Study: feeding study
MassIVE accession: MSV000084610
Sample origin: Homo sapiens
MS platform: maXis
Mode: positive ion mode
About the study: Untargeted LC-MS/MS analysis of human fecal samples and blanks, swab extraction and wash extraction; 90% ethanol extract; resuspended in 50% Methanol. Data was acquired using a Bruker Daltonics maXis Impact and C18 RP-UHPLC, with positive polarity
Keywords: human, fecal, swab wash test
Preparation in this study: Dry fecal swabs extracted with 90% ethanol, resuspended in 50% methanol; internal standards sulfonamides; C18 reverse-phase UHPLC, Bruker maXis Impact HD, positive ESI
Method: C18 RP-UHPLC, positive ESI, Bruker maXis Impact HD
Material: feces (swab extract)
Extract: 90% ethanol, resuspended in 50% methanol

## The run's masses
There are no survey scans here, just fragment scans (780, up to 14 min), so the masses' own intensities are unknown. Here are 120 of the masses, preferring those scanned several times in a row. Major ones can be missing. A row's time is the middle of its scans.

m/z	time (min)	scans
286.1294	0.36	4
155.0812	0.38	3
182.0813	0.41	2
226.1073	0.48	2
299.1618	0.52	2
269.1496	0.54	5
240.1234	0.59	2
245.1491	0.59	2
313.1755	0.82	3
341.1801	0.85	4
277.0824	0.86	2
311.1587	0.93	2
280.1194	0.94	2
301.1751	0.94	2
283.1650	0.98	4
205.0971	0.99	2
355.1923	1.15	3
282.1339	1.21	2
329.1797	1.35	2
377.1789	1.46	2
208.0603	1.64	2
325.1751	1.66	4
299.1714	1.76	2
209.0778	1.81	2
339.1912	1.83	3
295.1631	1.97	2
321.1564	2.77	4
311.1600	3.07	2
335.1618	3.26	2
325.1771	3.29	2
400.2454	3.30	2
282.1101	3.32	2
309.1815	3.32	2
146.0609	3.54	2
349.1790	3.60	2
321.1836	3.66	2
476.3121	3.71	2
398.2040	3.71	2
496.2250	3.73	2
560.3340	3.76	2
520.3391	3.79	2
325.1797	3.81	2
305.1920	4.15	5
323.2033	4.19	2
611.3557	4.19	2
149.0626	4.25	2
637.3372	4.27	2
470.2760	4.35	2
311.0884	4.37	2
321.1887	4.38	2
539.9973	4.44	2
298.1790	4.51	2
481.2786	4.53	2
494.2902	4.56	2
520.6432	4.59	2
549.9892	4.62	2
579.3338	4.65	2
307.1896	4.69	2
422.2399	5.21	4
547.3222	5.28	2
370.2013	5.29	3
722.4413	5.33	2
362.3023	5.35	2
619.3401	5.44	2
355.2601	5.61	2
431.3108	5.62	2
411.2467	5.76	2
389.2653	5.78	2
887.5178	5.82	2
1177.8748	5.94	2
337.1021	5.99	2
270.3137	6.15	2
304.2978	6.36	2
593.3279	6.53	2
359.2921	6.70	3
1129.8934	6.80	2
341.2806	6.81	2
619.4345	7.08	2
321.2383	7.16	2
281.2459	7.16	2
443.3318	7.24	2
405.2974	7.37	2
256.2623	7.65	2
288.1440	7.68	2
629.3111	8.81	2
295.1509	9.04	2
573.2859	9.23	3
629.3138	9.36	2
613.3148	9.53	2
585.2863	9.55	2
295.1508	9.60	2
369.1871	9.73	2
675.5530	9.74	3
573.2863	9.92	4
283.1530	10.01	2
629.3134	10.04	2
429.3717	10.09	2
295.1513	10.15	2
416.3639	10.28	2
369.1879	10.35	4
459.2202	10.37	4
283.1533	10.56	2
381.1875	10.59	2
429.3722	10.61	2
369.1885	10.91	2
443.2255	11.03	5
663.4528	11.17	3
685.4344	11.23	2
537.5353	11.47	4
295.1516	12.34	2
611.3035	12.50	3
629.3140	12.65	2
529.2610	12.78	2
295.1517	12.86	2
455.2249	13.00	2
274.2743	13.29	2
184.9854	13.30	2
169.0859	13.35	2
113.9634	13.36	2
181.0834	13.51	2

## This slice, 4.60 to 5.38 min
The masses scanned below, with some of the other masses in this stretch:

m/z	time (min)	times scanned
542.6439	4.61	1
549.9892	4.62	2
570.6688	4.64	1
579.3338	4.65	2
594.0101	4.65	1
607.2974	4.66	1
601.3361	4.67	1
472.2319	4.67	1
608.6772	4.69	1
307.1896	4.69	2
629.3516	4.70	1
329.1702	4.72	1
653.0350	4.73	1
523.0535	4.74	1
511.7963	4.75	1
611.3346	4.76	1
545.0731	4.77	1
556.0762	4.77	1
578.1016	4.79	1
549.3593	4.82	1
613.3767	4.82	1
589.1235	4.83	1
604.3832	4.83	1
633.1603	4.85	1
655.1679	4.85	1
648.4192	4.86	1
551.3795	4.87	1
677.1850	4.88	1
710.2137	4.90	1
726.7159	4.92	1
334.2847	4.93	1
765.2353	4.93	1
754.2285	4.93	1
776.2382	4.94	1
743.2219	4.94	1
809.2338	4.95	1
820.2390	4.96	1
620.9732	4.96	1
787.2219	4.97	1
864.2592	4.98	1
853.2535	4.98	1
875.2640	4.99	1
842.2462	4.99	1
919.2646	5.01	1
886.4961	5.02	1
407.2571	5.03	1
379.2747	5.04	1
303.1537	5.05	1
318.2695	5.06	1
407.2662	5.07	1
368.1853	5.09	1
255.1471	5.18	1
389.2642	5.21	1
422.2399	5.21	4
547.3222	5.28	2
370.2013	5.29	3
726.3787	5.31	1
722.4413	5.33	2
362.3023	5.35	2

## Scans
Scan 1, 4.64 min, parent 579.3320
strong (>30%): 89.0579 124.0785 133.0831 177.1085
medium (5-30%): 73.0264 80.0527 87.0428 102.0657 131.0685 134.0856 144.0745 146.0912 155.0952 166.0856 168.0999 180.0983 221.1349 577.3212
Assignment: Fragments with one fitting formula: 89.0579 C4H9O2+, 87.0428 C4H7O2+, 73.0264 C3H5O2+. Commonly read as 89.0579 (polyethylene glycol unit), though other structures fit. Formula: undetermined. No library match.

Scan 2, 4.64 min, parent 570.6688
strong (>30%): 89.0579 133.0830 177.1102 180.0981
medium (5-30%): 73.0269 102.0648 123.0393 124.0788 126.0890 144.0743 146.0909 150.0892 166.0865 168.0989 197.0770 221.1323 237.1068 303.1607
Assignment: Fragments with one fitting formula: 89.0579 C4H9O2+, 73.0269 C3H5O2+. Commonly read as 89.0579 (polyethylene glycol unit), though other structures fit. Formula: undetermined. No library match.

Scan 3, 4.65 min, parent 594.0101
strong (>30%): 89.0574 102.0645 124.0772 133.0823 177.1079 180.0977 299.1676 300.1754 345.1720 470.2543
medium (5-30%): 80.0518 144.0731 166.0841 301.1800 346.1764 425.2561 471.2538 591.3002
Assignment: Fragments with one fitting formula: 89.0574 C4H9O2+. Commonly read as 89.0574 (polyethylene glycol unit), though other structures fit. Formula: undetermined. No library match.

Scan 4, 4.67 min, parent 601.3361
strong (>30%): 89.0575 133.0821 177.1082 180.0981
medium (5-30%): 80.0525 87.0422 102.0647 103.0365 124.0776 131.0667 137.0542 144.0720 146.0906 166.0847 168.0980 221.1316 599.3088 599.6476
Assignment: Fragments with one fitting formula: 103.0365 C4H7O3+, 89.0575 C4H9O2+, 87.0422 C4H7O2+. Commonly read as 89.0575 (polyethylene glycol unit), though other structures fit. Formula: undetermined. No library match.

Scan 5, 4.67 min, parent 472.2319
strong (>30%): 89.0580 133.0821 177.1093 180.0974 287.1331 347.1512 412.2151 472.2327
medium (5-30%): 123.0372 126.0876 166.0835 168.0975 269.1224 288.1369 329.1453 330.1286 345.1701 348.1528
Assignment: Fragments with one fitting formula: 89.0580 C4H9O2+. Commonly read as 89.0580 (polyethylene glycol unit), though other structures fit. Formula: undetermined. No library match.

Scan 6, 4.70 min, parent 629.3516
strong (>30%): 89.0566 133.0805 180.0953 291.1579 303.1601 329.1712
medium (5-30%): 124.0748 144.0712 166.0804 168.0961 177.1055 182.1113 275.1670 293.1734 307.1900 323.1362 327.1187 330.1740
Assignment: Tentative composition C33H49N4O8+. This ion alone may not settle the call.
Peak assignments:
124.0748 C7H10NO+
166.0804 C4H12N3O4+
168.0961 C4H14N3O4+
180.0953 C5H14N3O4+
182.1113 C5H16N3O4+
275.1670 C11H23N4O4+

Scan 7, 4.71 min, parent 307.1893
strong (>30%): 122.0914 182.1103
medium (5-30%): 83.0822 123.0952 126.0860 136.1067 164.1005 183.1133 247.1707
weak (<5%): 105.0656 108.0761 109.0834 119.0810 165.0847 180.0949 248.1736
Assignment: Tentative composition C18H27O4+. This ion alone may not settle the call. Some main peaks are unassigned, so the spectrum may be mixed.

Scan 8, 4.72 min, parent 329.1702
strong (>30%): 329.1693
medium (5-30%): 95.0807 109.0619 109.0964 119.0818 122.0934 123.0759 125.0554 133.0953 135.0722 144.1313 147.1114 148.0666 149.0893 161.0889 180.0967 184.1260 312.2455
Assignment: Tentative composition C18H26NaO4+.

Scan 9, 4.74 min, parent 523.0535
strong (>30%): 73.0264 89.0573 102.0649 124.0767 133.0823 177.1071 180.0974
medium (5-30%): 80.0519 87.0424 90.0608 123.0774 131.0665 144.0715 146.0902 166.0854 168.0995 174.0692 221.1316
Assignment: Fragments with one fitting formula: 89.0573 C4H9O2+, 87.0424 C4H7O2+, 73.0264 C3H5O2+. Commonly read as 89.0573 (polyethylene glycol unit), though other structures fit. Formula: undetermined. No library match.

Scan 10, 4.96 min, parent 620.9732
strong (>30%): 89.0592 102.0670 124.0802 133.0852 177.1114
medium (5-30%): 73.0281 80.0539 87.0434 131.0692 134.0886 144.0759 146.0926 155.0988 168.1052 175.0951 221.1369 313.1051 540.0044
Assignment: Fragments with one fitting formula: 89.0592 C4H9O2+, 87.0434 C4H7O2+, 73.0281 C3H5O2+. Commonly read as 89.0592 (polyethylene glycol unit), though other structures fit. Formula: undetermined. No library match.

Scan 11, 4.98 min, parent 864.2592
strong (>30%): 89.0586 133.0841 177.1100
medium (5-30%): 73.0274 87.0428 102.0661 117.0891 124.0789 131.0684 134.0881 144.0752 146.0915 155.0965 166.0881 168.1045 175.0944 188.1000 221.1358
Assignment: Fragments with one fitting formula: 89.0586 C4H9O2+, 87.0428 C4H7O2+, 73.0274 C3H5O2+. Commonly read as 89.0586 (polyethylene glycol unit), though other structures fit. Formula: undetermined. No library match.

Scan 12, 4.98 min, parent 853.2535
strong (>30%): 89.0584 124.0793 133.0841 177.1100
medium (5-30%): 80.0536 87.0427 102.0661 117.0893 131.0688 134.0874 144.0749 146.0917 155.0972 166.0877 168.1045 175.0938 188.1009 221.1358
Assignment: Fragments with one fitting formula: 89.0584 C4H9O2+, 87.0427 C4H7O2+. Commonly read as 89.0584 (polyethylene glycol unit), though other structures fit. Formula: undetermined. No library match.

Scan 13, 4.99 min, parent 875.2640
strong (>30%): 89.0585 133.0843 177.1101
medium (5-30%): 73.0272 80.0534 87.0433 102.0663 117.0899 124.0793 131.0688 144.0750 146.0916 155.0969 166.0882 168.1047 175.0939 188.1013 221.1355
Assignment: Fragments with one fitting formula: 89.0585 C4H9O2+, 87.0433 C4H7O2+, 73.0272 C3H5O2+. Commonly read as 89.0585 (polyethylene glycol unit), though other structures fit. Formula: undetermined. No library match.

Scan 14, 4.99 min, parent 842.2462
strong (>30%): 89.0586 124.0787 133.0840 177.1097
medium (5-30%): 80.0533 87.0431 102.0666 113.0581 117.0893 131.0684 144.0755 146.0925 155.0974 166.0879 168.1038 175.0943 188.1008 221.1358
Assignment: Fragments with one fitting formula: 89.0586 C4H9O2+, 87.0431 C4H7O2+. Commonly read as 89.0586 (polyethylene glycol unit), though other structures fit. Formula: undetermined. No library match.

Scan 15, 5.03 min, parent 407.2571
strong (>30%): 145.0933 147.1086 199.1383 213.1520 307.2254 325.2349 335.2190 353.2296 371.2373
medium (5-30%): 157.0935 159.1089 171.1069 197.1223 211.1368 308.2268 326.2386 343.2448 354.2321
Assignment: Losses from the precursor: 2 H2O to 371.2373. Formula: undetermined. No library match.

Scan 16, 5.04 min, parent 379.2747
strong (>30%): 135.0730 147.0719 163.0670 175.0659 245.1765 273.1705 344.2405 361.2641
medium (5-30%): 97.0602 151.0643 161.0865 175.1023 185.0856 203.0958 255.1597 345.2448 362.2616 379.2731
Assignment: Losses from the precursor: H2O to 361.2641, H2O + NH3 to 344.2405. Formula: undetermined. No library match.

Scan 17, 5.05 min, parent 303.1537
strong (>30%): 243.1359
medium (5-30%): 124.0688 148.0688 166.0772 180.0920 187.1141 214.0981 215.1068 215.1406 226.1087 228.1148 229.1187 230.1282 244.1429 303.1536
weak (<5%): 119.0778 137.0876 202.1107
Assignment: Tentative formulas, best first: C18H23O4+, score 0.13. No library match.

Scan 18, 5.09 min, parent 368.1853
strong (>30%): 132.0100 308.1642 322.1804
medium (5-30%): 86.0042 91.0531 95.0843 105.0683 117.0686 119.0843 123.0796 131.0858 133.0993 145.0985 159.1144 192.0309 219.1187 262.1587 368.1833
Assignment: Losses from the precursor: CH2O2 to 322.1804, C2H4O2 to 308.1642. Tentative formulas, best first: C19H30NO4S+, score 0.58. The first would be C19H29NO4S as [M+H]+. Assuming C19H30NO4S+: fragments: 322.1804 C18H28NO2S+, 308.1642 C17H26NO2S+, 219.1187 C14H19S+, 192.0309 C6H10NO4S+, 159.1144 C12H15+, 145.0985 C11H13+, 133.0993 C10H13+, 132.0100 C4H6NO2S+, 131.0858 C10H11+, 119.0843 C9H11+, 117.0686 C9H9+, 105.0683 C8H9+, 95.0843 C7H11+, 91.0531 C7H7+, 86.0042 C3H4NS+. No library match.

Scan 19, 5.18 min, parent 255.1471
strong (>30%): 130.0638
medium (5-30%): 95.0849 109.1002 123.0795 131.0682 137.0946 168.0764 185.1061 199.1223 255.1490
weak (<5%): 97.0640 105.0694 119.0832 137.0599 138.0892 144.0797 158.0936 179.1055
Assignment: Tentative composition C16H19N2O+.
Peak assignments:
95.0849 C7H11+
109.1002 C8H13+
130.0638 C9H8N+
137.0946 C9H13O+
185.1061 C12H13N2+ (C4H6O lost)
199.1223 C13H15N2+ (C3H4O lost)
255.1490 precursor

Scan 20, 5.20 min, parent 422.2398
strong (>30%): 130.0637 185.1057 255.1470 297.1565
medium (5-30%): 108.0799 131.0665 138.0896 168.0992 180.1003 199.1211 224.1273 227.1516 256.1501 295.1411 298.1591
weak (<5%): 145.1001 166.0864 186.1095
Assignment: Ion C25H32N3O3+, likely [M+H]+ of C25H31N3O3; structure open. A better scan would help confirm this.
Peak assignments:
108.0799 C7H10N+
130.0637 C9H8N+
138.0896 C8H12NO+
168.0992 C9H14NO2+
180.1003 C10H14NO2+
185.1057 C12H13N2+
199.1211 C13H15N2+
224.1273 C12H18NO3+
227.1516 C15H19N2+
255.1470 C16H19N2O+
295.1411 C18H19N2O2+
297.1565 C18H21N2O2+

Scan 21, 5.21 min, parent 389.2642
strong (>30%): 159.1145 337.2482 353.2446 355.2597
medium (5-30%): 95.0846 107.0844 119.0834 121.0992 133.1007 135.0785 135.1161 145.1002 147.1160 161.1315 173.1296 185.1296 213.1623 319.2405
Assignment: Composition C24H37O4+; not identified further.
Peak assignments:
95.0846 C7H11+
107.0844 C8H11+
119.0834 C9H11+
121.0992 C9H13+
133.1007 C10H13+
135.0785 C9H11O+
135.1161 C10H15+
145.1002 C11H13+
147.1160 C11H15+
159.1145 C12H15+
161.1315 C12H17+
173.1296 C13H17+
185.1296 C14H17+
213.1623 C16H21+
353.2446 C24H33O2+ (2 H2O lost)

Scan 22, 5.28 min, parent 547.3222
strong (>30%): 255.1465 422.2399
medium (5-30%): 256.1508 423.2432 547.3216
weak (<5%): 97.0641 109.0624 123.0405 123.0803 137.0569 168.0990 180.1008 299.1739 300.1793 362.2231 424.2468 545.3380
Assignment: Ion C32H43N4O4+, likely [M+H]+ of C32H42N4O4; structure open. Likely class: Tetrapyrroles and derivatives.
Peak assignments:
255.1465 C16H19N2O+
547.3216 precursor

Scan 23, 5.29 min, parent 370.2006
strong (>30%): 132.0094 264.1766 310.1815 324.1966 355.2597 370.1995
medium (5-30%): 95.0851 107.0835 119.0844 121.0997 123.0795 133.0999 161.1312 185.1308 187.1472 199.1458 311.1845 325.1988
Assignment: Tentative composition C22H28NO4+. A better scan would help confirm this.
Peak assignments:
95.0851 C7H11+
107.0835 C8H11+
119.0844 C9H11+
121.0997 C9H13+
133.0999 C10H13+
161.1312 C12H17+
185.1308 C14H17+
187.1472 C14H19+
199.1458 C15H19+
324.1966 C21H26NO2+ (CH2O2 lost)
370.1995 precursor

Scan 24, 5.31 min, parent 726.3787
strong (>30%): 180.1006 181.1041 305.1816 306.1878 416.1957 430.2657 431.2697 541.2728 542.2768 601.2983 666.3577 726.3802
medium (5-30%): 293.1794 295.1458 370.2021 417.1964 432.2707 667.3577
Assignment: Losses from the precursor: C2H4O2 to 666.3577. Formula: undetermined. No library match.

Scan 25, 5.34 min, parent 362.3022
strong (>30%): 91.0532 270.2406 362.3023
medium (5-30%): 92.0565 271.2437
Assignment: [M]+ of C23H40NO2; a weak lead is C[N+](C)(CCCCCCCCCCCCCC(=O)O)Cc1ccccc1 or something close to it.
Peak assignments:
91.0532 C7H7+
270.2406 C16H32NO2+ (C7H8 lost)
362.3023 precursor

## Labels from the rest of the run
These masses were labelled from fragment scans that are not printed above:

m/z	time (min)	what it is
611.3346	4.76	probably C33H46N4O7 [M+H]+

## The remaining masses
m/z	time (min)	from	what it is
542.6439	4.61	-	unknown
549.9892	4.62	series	probably an ethoxylated polymer, in a series with steps of C2H4O
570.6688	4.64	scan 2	unknown
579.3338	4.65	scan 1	unknown
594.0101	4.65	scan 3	unknown
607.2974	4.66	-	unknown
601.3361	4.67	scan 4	unknown
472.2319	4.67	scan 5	unknown
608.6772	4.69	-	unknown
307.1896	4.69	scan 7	tentatively C18H27O4+ (the spectrum may be mixed)
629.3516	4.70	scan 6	tentatively C33H49N4O8+
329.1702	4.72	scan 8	tentatively C18H26NaO4+
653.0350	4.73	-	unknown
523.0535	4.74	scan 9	unknown
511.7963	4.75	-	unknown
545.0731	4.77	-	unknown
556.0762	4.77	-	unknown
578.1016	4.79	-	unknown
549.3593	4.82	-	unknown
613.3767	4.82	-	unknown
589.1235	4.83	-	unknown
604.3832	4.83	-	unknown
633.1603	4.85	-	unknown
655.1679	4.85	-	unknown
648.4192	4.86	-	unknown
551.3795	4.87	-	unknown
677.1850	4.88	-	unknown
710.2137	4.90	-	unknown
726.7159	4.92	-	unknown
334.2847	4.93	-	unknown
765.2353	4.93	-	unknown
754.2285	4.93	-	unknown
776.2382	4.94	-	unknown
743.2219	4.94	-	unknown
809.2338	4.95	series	probably an ethoxylated polymer, in a series with steps of C2H4O
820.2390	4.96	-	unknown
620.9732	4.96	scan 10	unknown
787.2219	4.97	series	probably an ethoxylated polymer, in a series with steps of C2H4O
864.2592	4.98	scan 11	unknown
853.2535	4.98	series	probably an ethoxylated polymer, in a series with steps of C2H4O
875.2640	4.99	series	probably an ethoxylated polymer, in a series with steps of C2H4O
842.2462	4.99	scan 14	unknown
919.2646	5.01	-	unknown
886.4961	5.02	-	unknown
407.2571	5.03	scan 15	unknown
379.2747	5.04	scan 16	unknown
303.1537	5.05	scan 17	unknown
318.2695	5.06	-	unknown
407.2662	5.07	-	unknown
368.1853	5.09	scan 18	unknown
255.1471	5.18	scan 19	tentatively C16H19N2O+
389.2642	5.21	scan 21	C24H37O4+
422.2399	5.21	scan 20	probably C25H31N3O3 [M+H]+
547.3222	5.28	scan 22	probably C32H42N4O4 [M+H]+
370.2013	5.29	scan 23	tentatively C22H28NO4+
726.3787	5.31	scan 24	unknown
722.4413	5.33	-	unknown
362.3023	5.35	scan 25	tentatively C[N+](C)(CCCCCCCCCCCCCC(=O)O)Cc1ccccc1 or an isomer, C23H40NO2 [M]+